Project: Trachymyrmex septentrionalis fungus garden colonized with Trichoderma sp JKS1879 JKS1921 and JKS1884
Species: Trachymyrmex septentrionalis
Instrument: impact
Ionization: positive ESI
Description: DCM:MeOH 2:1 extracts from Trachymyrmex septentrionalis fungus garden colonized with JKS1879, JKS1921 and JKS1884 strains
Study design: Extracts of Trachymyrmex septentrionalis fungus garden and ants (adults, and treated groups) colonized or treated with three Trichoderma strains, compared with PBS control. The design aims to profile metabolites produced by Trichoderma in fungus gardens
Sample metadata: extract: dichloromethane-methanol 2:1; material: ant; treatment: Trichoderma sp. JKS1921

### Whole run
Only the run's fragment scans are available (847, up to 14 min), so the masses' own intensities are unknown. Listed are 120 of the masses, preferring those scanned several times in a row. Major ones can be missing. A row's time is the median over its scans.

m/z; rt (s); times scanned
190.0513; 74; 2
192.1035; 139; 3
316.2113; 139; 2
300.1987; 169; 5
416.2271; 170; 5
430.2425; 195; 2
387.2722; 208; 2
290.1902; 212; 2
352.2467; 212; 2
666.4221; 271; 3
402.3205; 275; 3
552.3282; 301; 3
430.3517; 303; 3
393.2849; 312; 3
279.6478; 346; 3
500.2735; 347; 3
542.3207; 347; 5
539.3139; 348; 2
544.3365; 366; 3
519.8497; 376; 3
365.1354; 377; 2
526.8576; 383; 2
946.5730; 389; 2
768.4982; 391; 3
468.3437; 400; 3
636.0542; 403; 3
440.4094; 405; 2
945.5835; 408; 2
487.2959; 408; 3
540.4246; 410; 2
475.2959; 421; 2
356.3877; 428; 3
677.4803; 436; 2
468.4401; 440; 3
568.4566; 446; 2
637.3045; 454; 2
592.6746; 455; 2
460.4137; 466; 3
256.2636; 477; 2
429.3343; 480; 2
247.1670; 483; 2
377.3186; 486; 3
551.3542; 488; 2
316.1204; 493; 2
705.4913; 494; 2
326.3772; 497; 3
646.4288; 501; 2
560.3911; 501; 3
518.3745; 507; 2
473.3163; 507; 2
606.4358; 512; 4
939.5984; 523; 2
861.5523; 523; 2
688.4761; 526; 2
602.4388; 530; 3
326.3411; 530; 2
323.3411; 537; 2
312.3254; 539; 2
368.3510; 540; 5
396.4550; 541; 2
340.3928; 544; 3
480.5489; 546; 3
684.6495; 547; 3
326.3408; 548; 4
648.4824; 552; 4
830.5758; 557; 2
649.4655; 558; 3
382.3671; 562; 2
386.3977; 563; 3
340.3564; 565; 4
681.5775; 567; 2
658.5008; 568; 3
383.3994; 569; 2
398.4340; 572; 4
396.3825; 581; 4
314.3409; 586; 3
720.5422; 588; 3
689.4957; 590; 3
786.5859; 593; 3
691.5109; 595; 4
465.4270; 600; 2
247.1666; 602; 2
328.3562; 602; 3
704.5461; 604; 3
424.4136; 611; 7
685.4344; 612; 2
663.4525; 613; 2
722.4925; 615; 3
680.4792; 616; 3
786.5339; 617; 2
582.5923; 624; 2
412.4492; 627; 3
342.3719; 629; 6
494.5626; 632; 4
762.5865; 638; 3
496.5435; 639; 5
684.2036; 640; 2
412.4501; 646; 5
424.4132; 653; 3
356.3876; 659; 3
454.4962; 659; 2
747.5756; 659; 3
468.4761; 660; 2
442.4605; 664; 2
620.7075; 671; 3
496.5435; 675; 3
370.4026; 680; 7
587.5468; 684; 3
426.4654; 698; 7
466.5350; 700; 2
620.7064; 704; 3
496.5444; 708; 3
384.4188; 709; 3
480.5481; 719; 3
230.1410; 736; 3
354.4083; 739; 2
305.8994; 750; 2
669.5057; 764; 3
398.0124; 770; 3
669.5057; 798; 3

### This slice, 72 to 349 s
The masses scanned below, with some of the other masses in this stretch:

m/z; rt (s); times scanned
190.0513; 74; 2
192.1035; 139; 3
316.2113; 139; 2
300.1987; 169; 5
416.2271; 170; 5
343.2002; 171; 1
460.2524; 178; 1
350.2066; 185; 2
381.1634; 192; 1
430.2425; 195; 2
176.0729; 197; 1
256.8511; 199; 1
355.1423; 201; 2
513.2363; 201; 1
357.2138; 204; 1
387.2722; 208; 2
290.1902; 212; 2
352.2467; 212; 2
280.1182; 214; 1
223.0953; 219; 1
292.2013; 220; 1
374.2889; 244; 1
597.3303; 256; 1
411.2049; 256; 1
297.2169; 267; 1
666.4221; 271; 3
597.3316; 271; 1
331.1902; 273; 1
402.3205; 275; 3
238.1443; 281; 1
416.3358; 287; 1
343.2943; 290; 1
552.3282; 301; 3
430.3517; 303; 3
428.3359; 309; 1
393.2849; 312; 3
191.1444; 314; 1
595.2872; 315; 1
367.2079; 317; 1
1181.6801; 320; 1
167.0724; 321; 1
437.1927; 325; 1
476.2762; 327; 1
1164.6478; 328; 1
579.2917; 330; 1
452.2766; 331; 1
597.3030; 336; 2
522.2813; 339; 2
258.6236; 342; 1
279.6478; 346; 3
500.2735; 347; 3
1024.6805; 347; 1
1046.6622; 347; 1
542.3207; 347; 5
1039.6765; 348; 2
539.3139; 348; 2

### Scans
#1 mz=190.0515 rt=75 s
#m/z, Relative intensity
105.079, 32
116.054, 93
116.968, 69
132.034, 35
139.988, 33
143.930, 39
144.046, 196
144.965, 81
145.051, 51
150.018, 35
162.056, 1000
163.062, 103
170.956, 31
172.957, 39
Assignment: Best ion formula, uncertain: C7H12NO3S+. This scan alone may not settle the call.

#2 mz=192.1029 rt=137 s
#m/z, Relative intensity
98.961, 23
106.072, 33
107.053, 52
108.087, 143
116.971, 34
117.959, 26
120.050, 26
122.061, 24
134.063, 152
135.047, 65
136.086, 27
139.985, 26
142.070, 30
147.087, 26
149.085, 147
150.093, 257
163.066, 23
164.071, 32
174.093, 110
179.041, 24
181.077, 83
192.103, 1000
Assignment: Composition C11H14NO2+; not identified further.

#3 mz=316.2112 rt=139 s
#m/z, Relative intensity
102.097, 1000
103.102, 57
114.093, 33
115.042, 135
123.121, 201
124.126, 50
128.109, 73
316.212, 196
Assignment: Best ion formula, uncertain: C16H30NO5+. This scan alone may not settle the call. Much of the strong signal is not assigned to this ion.

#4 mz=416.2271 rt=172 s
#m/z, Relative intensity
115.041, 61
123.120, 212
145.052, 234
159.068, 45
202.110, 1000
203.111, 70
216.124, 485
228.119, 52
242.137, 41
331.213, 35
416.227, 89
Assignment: Composition C20H34NO8+; not identified further. This scan alone may not settle the call. Much of the strong signal is not assigned to this ion.

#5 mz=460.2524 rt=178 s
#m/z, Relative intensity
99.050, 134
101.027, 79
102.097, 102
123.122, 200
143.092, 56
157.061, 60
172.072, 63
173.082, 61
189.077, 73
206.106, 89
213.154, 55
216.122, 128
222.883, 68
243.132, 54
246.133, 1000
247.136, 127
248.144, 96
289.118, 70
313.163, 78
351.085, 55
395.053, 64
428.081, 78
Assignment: Fragments with one fitting formula: 172.072 C6H10N3O3+, 143.092 C5H11N4O+. No formula scored well. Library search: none.

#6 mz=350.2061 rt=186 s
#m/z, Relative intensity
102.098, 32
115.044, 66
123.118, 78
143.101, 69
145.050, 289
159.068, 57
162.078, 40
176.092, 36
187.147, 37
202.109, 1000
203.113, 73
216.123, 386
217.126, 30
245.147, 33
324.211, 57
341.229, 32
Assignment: Likely formula C18H27N3O4 ([M+H]+, ion C18H28N3O4+). This scan alone may not settle the call. Estimated probability 0.77.
Peaks: 123.118 = C9H15+ | 145.050 = C6H9O4+ | 202.109 = C9H16NO4+ | 216.123 = C10H18NO4+

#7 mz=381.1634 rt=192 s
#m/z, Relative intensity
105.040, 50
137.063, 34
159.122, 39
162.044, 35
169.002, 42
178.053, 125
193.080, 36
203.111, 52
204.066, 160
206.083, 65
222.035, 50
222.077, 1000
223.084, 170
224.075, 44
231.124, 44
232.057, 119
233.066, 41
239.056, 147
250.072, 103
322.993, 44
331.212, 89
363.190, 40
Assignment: Likely formula C18H24N2O7 ([M+H]+, ion C18H25N2O7+). Estimated probability 0.74.
Peaks: 204.066 = C11H10NO3+ | 206.083 = C11H12NO3+ | 222.077 = C11H12NO4+ | 231.124 = C11H19O5+ | 233.066 = C9H13O7+ | 239.056 = C11H11O6+ | 250.072 = C12H12NO5+

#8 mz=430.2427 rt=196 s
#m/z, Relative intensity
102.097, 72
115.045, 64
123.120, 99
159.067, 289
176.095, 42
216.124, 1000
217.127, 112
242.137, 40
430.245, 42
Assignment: [M+H]+ of C21H35NO8; best candidate, uncertain: COC(=O)CCC(=O)OCCN1C(C)(C)CC(OC(=O)CCC(=O)OC)CC1(C)C. This scan alone may not settle the call. Estimated probability 0.62.
Candidates for C21H35NO8 [M+H]+, with the chance of each: COC(=O)CCC(=O)OCCN1C(C)(C)CC(OC(=O)CCC(=O)OC)CC1(C)C: 62% | none of these: 38%
Peaks: 159.067 = C7H11O4+ | 216.124 = C10H18NO4+ | 430.245 = C21H36NO8+ (precursor)

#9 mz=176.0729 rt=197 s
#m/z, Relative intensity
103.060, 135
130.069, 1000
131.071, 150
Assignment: Neutral losses: CH2O2 to 130.069. Ranked ion formulas (unconfirmed): C7H14NO2S+ 0.73. Top candidate: [M+H]+ of C7H13NO2S. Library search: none.

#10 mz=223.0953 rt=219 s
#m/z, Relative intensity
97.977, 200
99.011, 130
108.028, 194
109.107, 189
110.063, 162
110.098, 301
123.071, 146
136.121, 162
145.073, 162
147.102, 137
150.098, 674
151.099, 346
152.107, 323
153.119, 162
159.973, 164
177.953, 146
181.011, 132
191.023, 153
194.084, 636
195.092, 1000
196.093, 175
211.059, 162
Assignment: Best ion formula, uncertain: C12H15O4+. The call may need more than this one scan. Much of the strong signal is not assigned to this ion.

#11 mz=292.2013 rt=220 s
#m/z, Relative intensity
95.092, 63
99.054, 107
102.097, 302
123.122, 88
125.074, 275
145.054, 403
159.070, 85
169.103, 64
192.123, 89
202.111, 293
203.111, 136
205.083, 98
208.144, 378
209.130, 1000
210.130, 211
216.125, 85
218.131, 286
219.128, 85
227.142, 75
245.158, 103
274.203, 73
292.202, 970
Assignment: Likely formula C16H25N3O2 ([M+H]+, ion C16H26N3O2+). This scan alone may not settle the call. Estimated probability 0.91.
Candidates for C16H25N3O2 [M+H]+, with the chance of each: Cc1cc(NC(=O)C(C)(C)C)ncc1NC(=O)C(C)(C)C: 15% | Cc1cnc(NC(=O)C(C)(C)C)cc1NC(=O)C(C)(C)C (in silico): 3% | none of these: 82%
Peaks: 169.103 = C13H13+ | 202.111 = C12H14N2O+• | 209.130 = C11H17N2O2+ | 210.130 = C15H16N+ | 292.202 = C16H26N3O2+ (precursor)

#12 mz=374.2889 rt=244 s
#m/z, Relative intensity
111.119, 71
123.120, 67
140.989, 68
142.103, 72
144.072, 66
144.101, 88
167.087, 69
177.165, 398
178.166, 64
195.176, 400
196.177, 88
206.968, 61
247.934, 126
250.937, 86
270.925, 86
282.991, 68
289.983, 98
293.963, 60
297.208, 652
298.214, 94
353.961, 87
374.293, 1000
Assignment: Ranked ion formulas (unconfirmed): C20H40NO5+ 0.23. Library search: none.

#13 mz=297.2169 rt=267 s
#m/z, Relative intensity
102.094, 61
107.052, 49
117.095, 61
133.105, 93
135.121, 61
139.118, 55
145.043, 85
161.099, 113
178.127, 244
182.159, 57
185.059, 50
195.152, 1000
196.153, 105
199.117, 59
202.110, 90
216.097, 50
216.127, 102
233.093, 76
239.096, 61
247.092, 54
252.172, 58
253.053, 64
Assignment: Best ion formula, uncertain: C16H29N2O3+. Much of the strong signal is not assigned to this ion.

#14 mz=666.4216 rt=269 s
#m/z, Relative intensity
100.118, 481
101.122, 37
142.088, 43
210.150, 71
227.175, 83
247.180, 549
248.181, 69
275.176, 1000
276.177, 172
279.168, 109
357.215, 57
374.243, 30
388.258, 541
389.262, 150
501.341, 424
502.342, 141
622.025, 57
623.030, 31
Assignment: Likely formula C37H55N5O6 ([M+H]+, ion C37H56N5O6+). Estimated probability 0.80.
Peaks: 142.088 = C7H12NO2+ | 210.150 = C12H20NO2+ | 275.176 = C16H23N2O2+ | 276.177 = C20H22N+ | 279.168 = C10H23N4O5+ | 357.215 = C16H29N4O5+ | 388.258 = C17H34N5O5+ | 501.341 = C34H45O3+

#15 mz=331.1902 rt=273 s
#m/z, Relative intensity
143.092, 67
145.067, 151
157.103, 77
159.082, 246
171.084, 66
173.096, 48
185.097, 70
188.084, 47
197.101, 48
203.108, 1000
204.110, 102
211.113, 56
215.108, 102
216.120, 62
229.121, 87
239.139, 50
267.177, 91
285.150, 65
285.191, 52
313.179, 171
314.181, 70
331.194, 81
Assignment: Likely 15-Hydroxy-7-oxodehydroabietic acid, CC(C)(O)c1ccc2c(c1)C(=O)CC1C(C)(C(=O)O)CCCC21C or a close isomer (C20H26O4, [M+H]+). Estimated probability 0.70.
Candidates for C20H26O4 [M+H]+, with the chance of each: 15-Hydroxy-7-oxodehydroabietic acid, CC(C)(O)c1ccc2c(c1)C(=O)CC1C(C)(C(=O)O)CCCC21C: 31% | none of these: 69%
Peaks: 157.103 = C12H13+ | 159.082 = C11H11O+ | 173.096 = C12H13O+ | 185.097 = C13H13O+ | 203.108 = C13H15O2+ | 211.113 = C15H15O+ | 215.108 = C14H15O2+ | 267.177 = C19H23O+ | 285.150 = C18H21O3+ | 313.179 = C20H25O3+ | 331.194 = C20H27O4+ (precursor)

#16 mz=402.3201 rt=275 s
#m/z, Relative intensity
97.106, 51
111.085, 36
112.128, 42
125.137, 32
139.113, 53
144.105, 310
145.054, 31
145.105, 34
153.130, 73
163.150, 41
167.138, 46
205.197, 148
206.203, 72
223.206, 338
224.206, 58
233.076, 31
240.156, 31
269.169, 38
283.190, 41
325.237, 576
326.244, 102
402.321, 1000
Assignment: Composition C22H44NO5+; not identified further. Estimated probability 0.94.
Peaks: 139.113 = C9H15O+ | 205.197 = C15H25+ | 223.206 = C15H27O+ | 325.237 = C19H33O4+ | 402.321 = C22H44NO5+ (precursor)

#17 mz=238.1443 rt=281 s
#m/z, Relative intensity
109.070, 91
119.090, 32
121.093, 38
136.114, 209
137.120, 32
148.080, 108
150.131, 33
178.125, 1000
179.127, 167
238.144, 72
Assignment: Likely formula C13H19NO3 ([M+H]+, ion C13H20NO3+). This scan alone may not settle the call. Estimated probability 0.81.
Peaks: 178.125 = C11H16NO+ | 238.144 = C13H20NO3+ (precursor)

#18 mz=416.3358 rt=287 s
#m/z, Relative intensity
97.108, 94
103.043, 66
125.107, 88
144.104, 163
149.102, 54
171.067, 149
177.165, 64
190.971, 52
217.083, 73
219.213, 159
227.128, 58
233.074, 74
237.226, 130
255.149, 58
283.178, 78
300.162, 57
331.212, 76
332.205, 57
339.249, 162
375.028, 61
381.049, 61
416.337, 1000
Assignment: Composition C23H46NO5+; not identified further. This scan alone may not settle the call.

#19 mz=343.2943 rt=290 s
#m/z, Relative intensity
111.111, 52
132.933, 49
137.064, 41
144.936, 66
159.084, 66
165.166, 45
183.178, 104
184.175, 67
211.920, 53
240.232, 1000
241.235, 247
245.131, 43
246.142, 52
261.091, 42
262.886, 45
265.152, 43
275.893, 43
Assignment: Composition C19H39N2O3+; not identified further. Estimated probability 0.98. Likely class: Carboxylic acids and derivatives. This scan alone may not settle the call.
Peaks: 240.232 = C15H30NO+

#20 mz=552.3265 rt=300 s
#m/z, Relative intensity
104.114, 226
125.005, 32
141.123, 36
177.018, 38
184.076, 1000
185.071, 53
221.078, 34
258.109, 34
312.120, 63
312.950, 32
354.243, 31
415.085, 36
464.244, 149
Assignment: Tentatively the lipid LPC 18:2;O2 (C26H50NO9P, [M+H]+). This scan alone may not settle the call. Estimated probability 0.69.
Peaks: 184.076 = C12H10NO+ | 464.244 = C21H39NO8P+

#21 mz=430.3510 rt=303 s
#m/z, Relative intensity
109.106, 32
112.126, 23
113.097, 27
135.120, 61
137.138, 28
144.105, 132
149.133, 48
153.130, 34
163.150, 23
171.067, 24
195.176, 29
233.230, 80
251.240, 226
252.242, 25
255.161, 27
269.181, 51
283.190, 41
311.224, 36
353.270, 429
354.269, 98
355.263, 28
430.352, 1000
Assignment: Composition C24H48NO5+; not identified further. Estimated probability 0.93.
Peaks: 113.097 = C7H13O+ | 149.133 = C11H17+ | 163.150 = C12H19+ | 171.067 = C8H11O4+ | 195.176 = C13H23O+ | 251.240 = C17H31O+ | 353.270 = C21H37O4+ | 430.352 = C24H48NO5+ (precursor)

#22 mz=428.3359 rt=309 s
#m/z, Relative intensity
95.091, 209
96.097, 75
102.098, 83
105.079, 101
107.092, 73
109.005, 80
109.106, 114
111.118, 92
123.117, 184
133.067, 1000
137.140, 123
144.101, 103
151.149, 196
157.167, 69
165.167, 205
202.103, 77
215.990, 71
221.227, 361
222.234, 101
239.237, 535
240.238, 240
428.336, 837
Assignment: Ranked ion formulas (unconfirmed): C24H46NO5+ 0.54. Under C24H46NO5+: fragment formulas: 239.237 C16H31O+, 221.227 C16H29+, 151.149 C11H19+, 133.067 C9H9O+, 123.117 C9H15+, 111.118 C8H15+. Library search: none.

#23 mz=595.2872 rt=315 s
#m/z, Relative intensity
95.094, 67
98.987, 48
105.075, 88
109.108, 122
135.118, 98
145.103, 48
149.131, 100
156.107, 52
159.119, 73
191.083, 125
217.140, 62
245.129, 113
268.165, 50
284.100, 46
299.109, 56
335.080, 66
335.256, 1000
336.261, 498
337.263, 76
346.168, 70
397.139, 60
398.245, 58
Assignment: Best ion formula, uncertain: C27H48O12P+. This scan alone may not settle the call.

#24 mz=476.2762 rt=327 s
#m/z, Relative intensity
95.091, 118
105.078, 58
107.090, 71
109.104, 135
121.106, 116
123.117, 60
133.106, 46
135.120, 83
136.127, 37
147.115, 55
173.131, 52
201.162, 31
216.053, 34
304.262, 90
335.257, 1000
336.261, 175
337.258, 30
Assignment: Lipid: LPE 18:3 (C23H42NO7P, [M+H]+).
Peaks: 123.117 = C9H15+ | 335.257 = C21H35O3+

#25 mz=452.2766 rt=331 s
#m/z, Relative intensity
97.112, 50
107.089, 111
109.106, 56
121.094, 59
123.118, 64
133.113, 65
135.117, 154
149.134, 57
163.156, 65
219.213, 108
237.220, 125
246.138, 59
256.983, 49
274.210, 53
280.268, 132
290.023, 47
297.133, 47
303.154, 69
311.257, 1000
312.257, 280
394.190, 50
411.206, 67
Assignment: [M+H]+ of LPE 16:1, C21H42NO7P (rule-based lipid annotation).
Peaks: 123.118 = C9H15+ | 135.117 = C10H15+ | 149.134 = C11H17+ | 219.213 = C16H27+ | 311.257 = C19H35O3+ | 312.257 = C18H34NO3+

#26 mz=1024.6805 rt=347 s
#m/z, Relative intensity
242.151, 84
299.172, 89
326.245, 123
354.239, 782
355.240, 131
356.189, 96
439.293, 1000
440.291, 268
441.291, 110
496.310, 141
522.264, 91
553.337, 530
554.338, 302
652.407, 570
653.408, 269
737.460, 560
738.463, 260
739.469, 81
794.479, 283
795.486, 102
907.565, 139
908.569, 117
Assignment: Best ion formula, uncertain: C49H90N11O12+. Estimated probability 0.59.
Peaks: 242.151 = C11H20N3O3+ | 907.565 = C43H75N10O11+ | 908.569 = C45H78N7O12+

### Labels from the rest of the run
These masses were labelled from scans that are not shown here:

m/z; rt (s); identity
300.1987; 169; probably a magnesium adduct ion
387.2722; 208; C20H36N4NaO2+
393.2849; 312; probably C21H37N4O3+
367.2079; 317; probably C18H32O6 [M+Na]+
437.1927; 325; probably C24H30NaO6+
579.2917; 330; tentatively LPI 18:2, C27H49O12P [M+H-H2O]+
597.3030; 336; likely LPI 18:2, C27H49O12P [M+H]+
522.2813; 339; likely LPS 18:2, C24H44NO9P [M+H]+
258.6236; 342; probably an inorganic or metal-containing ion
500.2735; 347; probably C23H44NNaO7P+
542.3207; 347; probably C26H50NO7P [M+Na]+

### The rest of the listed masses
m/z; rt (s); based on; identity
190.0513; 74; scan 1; tentatively C7H12NO3S+
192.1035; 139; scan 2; probably C11H14NO2+
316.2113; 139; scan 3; tentatively C16H30NO5+ (the spectrum may be mixed)
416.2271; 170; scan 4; probably C20H34NO8+ (the spectrum may be mixed)
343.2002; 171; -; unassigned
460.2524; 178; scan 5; unassigned
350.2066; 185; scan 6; probably C18H27N3O4 [M+H]+
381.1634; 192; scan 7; probably C18H24N2O7 [M+H]+
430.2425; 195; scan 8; tentatively COC(=O)CCC(=O)OCCN1C(C)(C)CC(OC(=O)CCC(=O)OC)CC1(C)C, C21H35NO8 [M+H]+, usually a lab contaminant
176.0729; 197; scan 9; unassigned
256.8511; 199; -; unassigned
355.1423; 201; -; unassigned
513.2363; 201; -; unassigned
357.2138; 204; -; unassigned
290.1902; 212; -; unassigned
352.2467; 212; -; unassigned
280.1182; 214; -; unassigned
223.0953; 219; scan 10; tentatively C12H15O4+ (the spectrum may be mixed)
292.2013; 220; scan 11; probably C16H25N3O2 [M+H]+
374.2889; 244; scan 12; unassigned
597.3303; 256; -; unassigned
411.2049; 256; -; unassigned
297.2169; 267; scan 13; tentatively C16H29N2O3+ (the spectrum may be mixed)
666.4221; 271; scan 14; probably C37H55N5O6 [M+H]+
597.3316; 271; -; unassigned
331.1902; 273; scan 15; likely 15-Hydroxy-7-oxodehydroabietic acid or an isomer, C20H26O4 [M+H]+
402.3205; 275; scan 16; C22H44NO5+
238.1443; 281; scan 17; probably C13H19NO3 [M+H]+
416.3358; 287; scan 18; probably C23H46NO5+
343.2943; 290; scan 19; probably C19H39N2O3+
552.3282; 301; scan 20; tentatively LPC 18:2;O2, C26H50NO9P [M+H]+
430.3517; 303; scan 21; C24H48NO5+
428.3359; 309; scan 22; unassigned
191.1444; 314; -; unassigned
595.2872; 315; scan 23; tentatively C27H48O12P+
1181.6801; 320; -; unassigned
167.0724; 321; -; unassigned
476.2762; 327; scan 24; LPE 18:3, C23H42NO7P [M+H]+
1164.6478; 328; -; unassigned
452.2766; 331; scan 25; LPE 16:1, C21H42NO7P [M+H]+
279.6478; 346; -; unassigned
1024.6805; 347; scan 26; tentatively C49H90N11O12+
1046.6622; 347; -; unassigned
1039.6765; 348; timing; probably [2M+H]+ of the molecule that gives 542.3207 (C26H50NO7P)
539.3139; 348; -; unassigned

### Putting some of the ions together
- At 347 s, 2 masses probably come from one molecule, C26H50NO7P: 542.3207 [M+Na]+ and 1039.6765 [2M+H]+.